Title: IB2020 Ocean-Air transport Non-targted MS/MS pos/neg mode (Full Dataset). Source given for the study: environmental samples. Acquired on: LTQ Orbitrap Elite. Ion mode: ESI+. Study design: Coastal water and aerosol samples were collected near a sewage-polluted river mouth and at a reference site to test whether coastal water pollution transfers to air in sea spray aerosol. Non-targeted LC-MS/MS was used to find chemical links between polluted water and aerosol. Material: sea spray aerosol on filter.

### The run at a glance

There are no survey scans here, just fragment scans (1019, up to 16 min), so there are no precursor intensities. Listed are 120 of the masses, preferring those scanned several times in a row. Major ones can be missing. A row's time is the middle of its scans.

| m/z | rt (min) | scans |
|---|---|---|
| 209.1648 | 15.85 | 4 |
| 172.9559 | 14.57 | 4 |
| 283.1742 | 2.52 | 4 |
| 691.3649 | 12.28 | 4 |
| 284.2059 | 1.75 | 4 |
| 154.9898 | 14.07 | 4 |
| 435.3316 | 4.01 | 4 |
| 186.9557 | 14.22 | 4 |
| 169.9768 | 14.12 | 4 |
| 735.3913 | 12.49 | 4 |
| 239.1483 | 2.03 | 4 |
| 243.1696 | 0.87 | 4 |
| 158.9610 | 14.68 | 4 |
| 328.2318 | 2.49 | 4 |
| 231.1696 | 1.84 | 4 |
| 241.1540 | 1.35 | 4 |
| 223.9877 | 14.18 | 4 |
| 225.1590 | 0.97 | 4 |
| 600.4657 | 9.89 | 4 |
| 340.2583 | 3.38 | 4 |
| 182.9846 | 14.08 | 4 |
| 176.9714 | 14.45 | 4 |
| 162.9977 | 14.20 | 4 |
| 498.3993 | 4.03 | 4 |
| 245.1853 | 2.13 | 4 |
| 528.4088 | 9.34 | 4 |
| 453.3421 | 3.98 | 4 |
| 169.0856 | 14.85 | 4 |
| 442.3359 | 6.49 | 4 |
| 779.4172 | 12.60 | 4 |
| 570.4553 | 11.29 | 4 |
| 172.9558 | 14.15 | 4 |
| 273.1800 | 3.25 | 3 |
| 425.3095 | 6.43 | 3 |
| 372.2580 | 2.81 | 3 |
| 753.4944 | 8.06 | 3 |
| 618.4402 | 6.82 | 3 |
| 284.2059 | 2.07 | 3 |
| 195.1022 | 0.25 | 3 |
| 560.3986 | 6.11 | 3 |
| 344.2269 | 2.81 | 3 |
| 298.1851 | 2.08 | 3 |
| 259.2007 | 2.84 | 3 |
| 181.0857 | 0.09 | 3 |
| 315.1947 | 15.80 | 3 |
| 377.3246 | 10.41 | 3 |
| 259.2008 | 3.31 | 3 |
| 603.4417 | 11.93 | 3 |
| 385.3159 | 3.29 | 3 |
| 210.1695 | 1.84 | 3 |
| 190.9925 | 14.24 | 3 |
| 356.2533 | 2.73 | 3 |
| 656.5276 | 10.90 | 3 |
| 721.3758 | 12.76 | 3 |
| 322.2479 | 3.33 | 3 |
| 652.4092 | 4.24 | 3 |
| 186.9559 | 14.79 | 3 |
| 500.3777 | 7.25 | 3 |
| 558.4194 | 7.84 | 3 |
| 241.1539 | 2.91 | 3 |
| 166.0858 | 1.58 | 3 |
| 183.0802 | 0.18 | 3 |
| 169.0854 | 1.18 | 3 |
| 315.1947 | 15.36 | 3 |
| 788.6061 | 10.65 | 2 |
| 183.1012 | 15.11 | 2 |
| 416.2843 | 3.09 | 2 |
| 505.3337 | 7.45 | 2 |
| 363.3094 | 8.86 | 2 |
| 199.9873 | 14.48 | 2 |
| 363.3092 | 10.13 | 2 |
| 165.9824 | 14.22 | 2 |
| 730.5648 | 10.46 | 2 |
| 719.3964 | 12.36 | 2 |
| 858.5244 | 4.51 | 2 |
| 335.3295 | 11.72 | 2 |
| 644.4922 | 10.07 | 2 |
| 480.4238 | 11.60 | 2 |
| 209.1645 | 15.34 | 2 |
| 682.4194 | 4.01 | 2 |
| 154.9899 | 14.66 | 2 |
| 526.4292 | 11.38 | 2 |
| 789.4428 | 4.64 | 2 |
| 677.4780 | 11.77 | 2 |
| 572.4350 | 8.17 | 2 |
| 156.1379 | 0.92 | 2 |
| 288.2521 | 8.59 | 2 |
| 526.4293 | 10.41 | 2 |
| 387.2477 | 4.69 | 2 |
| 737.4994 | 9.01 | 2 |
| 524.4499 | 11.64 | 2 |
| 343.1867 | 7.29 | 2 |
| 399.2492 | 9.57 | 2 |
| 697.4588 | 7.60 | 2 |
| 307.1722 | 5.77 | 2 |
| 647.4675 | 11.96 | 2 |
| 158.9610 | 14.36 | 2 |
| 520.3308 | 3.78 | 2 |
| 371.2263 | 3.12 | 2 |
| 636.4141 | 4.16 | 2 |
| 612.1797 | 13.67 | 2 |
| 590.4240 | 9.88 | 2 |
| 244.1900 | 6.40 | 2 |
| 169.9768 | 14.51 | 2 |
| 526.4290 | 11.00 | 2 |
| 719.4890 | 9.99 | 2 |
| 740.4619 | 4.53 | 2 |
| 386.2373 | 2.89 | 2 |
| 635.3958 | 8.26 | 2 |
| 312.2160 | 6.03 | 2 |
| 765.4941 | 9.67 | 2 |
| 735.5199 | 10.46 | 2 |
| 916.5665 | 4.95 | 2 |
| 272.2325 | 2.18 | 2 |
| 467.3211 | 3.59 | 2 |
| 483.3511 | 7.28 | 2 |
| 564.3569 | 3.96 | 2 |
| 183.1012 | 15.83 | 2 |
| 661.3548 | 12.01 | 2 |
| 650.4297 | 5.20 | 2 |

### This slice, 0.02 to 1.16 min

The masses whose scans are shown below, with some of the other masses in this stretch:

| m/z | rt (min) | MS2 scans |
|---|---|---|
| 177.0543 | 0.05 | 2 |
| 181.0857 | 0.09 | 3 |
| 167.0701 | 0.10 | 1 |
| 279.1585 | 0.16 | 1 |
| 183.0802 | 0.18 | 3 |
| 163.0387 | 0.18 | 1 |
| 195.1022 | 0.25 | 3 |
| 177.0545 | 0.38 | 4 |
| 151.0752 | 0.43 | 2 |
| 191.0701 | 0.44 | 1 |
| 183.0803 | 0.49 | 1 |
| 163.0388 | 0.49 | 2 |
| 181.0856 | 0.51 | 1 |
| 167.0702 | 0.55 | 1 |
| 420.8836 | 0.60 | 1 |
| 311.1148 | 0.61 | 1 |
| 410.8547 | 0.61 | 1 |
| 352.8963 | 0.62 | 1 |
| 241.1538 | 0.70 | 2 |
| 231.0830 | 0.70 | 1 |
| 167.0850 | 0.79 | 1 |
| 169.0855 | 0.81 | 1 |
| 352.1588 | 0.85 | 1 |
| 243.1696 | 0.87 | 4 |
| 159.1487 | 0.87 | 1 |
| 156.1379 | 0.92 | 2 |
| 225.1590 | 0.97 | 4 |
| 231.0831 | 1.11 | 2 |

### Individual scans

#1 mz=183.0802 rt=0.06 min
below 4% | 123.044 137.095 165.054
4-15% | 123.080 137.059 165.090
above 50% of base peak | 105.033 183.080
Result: Likely Benzophenone, O=C(c1ccccc1)c1ccccc1 (C13H10O, [M+H]+). Class: Benzene and substituted derivatives.
Possible structures for C13H10O [M+H]+ (probability):
  Benzophenone, O=C(c1ccccc1)c1ccccc1, p=0.85
  none of these, p=0.15
Peak formulas, by exact mass:
  183.080 = C13H11O+ precursor
  105.033 = C7H5O+ benzoyl

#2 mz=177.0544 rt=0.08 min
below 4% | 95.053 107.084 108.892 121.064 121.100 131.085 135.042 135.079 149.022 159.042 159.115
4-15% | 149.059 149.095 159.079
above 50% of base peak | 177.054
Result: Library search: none. No confident formula. Mass differences fit CO to 149.059. Small ions: 121.064 C8H9O+.

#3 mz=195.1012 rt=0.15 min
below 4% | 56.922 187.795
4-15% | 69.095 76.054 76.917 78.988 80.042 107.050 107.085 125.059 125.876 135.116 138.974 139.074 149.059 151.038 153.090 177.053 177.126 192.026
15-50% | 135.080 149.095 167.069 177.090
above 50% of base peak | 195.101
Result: C11H15O3+; most likely C11H14O3 as [M+H]+. No structure assigned.
Peak formulas, by exact mass:
  195.101 = C11H15O3+ precursor
  177.090 = C11H13O2+ loss of H2O
  167.069 = C9H11O3+ loss of C2H4
  153.090 = C9H13O2+ loss of C2H2O
  151.038 = C8H7O3+ loss of C3H8
  149.095 = C10H13O+ loss of CH2O2
  149.059 = C9H9O2+ loss of C2H6O
  139.074 = C8H11O2+ loss of C3H4O
  135.080 = C9H11O+ loss of C2H4O2
  125.059 = C7H9O2+ loss of C4H6O
  107.085 = C8H11+ loss of C3H4O3

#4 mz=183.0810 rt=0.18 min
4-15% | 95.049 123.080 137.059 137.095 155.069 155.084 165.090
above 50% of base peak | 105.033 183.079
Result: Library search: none. No confident formula.

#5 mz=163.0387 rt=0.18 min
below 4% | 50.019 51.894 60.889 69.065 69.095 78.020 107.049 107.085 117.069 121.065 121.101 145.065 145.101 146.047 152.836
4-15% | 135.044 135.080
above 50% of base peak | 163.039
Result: Ion formula probably C9H7O3+. Possibly formed in the source.

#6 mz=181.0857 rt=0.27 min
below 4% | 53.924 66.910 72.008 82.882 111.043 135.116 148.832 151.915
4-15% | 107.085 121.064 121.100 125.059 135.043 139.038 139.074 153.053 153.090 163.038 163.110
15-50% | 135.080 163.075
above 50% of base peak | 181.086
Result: C10H13O3+; most likely C10H12O3 as [M+H]+. No structure assigned.
Peak formulas, by exact mass:
  181.086 = C10H13O3+ precursor
  163.075 = C10H11O2+ loss of H2O
  153.090 = C9H13O2+ loss of CO
  153.053 = C8H9O3+ loss of C2H4
  139.074 = C8H11O2+ loss of C2H2O
  139.038 = C7H7O3+ loss of C3H6
  135.080 = C9H11O+ loss of CH2O2
  135.043 = C8H7O2+ loss of C2H6O
  125.059 = C7H9O2+ loss of C3H4O
  121.064 = C8H9O+ loss of C2H4O2
  111.043 = C6H7O2+ loss of C4H6O
  107.085 = C8H11+ loss of C2H2O3

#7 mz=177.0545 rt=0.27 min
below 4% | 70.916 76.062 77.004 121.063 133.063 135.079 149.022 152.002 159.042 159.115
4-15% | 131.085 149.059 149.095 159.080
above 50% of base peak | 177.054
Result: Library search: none. No confident formula. Mass differences fit CO to 149.059.

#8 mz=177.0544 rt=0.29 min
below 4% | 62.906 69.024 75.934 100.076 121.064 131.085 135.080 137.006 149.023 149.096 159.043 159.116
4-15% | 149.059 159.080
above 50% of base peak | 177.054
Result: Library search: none. No confident formula. Mass differences fit H2O to 159.043, CO to 149.059, C2H4 to 149.023. Small ions: 121.064 C8H9O+, 100.076 C5H10NO+.

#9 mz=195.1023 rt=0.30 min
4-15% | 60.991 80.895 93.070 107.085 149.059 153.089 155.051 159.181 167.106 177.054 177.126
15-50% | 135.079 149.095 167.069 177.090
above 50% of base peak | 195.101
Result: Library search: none. No confident formula. Small ions: 167.106 C10H15O2+, 149.095 C10H13O+, 135.079 C9H11O+, 107.085 C8H11+, 93.070 C7H9+.

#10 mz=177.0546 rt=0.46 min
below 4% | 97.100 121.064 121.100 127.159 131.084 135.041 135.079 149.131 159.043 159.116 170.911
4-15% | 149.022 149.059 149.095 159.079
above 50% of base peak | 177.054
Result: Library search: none. No confident formula. Mass differences fit CO to 149.059.

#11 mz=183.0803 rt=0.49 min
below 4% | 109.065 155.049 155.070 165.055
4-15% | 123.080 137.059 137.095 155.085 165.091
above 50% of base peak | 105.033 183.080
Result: Likely Benzophenone, O=C(c1ccccc1)c1ccccc1 (C13H10O, [M+H]+). Class: Benzene and substituted derivatives.
Possible structures for C13H10O [M+H]+ (probability):
  Benzophenone, O=C(c1ccccc1)c1ccccc1, p=0.84
  none of these, p=0.16
Peak formulas, by exact mass:
  183.080 = C13H11O+ precursor
  155.085 = C12H11+ loss of CO
  105.033 = C7H5O+ benzoyl

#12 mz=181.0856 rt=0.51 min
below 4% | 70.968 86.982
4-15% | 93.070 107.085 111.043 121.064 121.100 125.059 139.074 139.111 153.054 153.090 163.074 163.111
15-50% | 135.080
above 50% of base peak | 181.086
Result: C10H13O3+; most likely C10H12O3 as [M+H]+. No structure assigned.
Peak formulas, by exact mass:
  181.086 = C10H13O3+ precursor
  163.074 = C10H11O2+ loss of H2O
  153.090 = C9H13O2+ loss of CO
  153.054 = C8H9O3+ loss of C2H4
  139.074 = C8H11O2+ loss of C2H2O
  135.080 = C9H11O+ loss of CH2O2
  125.059 = C7H9O2+ loss of C3H4O
  121.064 = C8H9O+ loss of C2H4O2
  111.043 = C6H7O2+ loss of C4H6O
  107.085 = C8H11+ loss of C2H2O3
  93.070 = C7H9+ loss of C3H4O3

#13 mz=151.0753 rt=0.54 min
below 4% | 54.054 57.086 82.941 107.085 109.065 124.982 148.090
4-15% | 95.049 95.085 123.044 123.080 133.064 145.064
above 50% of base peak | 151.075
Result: C9H11O2+; most likely C9H10O2 as [M+H]+. No structure assigned.
Possible structures for C9H10O2 [M+H]+ (probability):
  2-Ethyl-4-(2-furanyl)-2-propenal, CCC(C=O)=Cc1ccco1, p=0.22
  3-ethenyl-5-propylidenefuran-2-one, C=CC1=CC(=CCC)OC1=O, p=0.06
  none of these, p=0.72
Peak formulas, by exact mass:
  151.075 = C9H11O2+ precursor
  133.064 = C9H9O+ loss of H2O
  123.080 = C8H11O+ loss of CO
  123.044 = C7H7O2+ loss of C2H4
  109.065 = C7H9O+ loss of C2H2O
  107.085 = C8H11+ loss of CO2
  95.085 = C7H11+ loss of C2O2
  95.049 = C6H7O+ loss of C3H4O

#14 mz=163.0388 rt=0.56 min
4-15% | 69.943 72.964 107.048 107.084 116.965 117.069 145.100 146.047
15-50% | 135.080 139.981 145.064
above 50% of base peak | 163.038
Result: Ion formula probably C9H7O3+. Possibly formed in the source.

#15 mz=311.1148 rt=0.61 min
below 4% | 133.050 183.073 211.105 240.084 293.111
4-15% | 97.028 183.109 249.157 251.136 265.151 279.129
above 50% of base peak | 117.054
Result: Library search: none. No confident formula. Small ions: 117.054 C5H9O3+, 97.028 C5H5O2+.

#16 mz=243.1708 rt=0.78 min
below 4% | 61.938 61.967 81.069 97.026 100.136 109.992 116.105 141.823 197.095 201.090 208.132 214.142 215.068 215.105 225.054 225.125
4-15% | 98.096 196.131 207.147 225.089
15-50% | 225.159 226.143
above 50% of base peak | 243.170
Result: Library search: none. No confident formula. Small ions: 98.096 C6H12N+, 81.069 C6H9+.

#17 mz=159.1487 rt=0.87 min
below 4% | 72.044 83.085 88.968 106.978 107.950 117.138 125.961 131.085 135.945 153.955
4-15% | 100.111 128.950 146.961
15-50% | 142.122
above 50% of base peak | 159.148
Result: [M+H]+ of C8H18N2O; best candidate, uncertain: N-(6-aminohexyl)acetamide, CC(=O)NCCCCCCN.
Possible structures for C8H18N2O [M+H]+ (probability):
  N-(6-aminohexyl)acetamide, CC(=O)NCCCCCCN, p=0.60
  none of these, p=0.40
Peak formulas, by exact mass:
  159.148 = C8H19N2O+ precursor
  142.122 = C8H16NO+ loss of NH3
  117.138 = C6H17N2+ loss of C2H2O
  100.111 = C6H14N+ loss of C2H5NO

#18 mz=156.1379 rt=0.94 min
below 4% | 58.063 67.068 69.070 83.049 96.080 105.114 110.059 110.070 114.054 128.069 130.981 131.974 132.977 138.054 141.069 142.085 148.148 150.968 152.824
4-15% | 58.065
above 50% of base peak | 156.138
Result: Likely Triacetonamine, CC1(C)CC(=O)CC(C)(C)N1 (C9H17NO, [M+H]+).
Possible structures for C9H17NO [M+H]+ (probability):
  Triacetonamine, CC1(C)CC(=O)CC(C)(C)N1, p=0.74
  3-amino-3,5,5-trimethylcyclohexan-1-one, CC1(C)CC(=O)CC(C)(N)C1, p=0.07
  6-amino-2,6-dimethylhept-2-en-4-one, CC(C)=CC(=O)CC(C)(C)N, p=0.04
  none of these, p=0.15
Peak formulas, by exact mass:
  156.138 = C9H18NO+ precursor
  96.080 = C6H10N+ loss of C3H8O
  83.049 = C5H7O+ loss of C4H11N
  69.070 = C5H9+ loss of C4H9NO
  58.065 = C3H8N+ loss of C6H10O

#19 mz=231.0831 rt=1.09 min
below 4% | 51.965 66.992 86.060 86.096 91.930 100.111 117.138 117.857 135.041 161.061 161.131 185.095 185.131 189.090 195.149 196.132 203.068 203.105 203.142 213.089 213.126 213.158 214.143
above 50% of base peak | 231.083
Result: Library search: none. No confident formula. Small ions: 86.060 C4H8NO+.

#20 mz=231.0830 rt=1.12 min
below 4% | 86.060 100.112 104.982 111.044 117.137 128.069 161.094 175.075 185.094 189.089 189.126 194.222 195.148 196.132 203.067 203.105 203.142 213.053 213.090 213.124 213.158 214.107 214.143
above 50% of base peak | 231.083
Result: Ion formula probably C8H16NaO6+. Another ion of the same compound would help confirm this.

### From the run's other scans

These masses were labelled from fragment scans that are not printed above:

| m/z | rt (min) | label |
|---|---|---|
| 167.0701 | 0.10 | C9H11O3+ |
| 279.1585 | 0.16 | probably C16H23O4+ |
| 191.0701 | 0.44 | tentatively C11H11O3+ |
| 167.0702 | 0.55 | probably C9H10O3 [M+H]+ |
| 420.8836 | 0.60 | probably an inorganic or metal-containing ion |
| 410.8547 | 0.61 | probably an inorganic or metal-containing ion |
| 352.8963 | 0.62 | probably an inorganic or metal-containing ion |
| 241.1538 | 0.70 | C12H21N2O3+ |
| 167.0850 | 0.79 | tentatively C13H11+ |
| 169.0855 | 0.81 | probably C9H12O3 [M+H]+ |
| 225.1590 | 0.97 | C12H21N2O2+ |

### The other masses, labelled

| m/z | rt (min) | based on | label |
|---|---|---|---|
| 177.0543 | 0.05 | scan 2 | unknown |
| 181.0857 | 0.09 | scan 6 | probably C10H12O3 [M+H]+ |
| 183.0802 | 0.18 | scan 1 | likely Benzophenone, C13H10O [M+H]+, usually a lab contaminant |
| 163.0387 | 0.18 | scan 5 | tentatively C9H7O3+ |
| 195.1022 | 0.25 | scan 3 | probably C11H14O3 [M+H]+ |
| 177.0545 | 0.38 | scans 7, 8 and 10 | unknown |
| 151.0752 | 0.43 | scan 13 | probably C9H10O2 [M+H]+ |
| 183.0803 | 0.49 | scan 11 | likely Benzophenone, C13H10O [M+H]+, usually a lab contaminant |
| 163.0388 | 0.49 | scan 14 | tentatively C9H7O3+ |
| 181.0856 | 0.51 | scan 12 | probably C10H12O3 [M+H]+ |
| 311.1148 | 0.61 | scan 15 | unknown |
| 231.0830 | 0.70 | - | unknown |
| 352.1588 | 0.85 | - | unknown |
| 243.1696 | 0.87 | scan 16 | unknown |
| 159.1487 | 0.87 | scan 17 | tentatively N-(6-aminohexyl)acetamide, C8H18N2O [M+H]+ |
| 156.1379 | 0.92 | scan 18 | likely Triacetonamine, C9H17NO [M+H]+, usually a lab contaminant |
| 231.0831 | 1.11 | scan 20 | tentatively C8H16NaO6+ |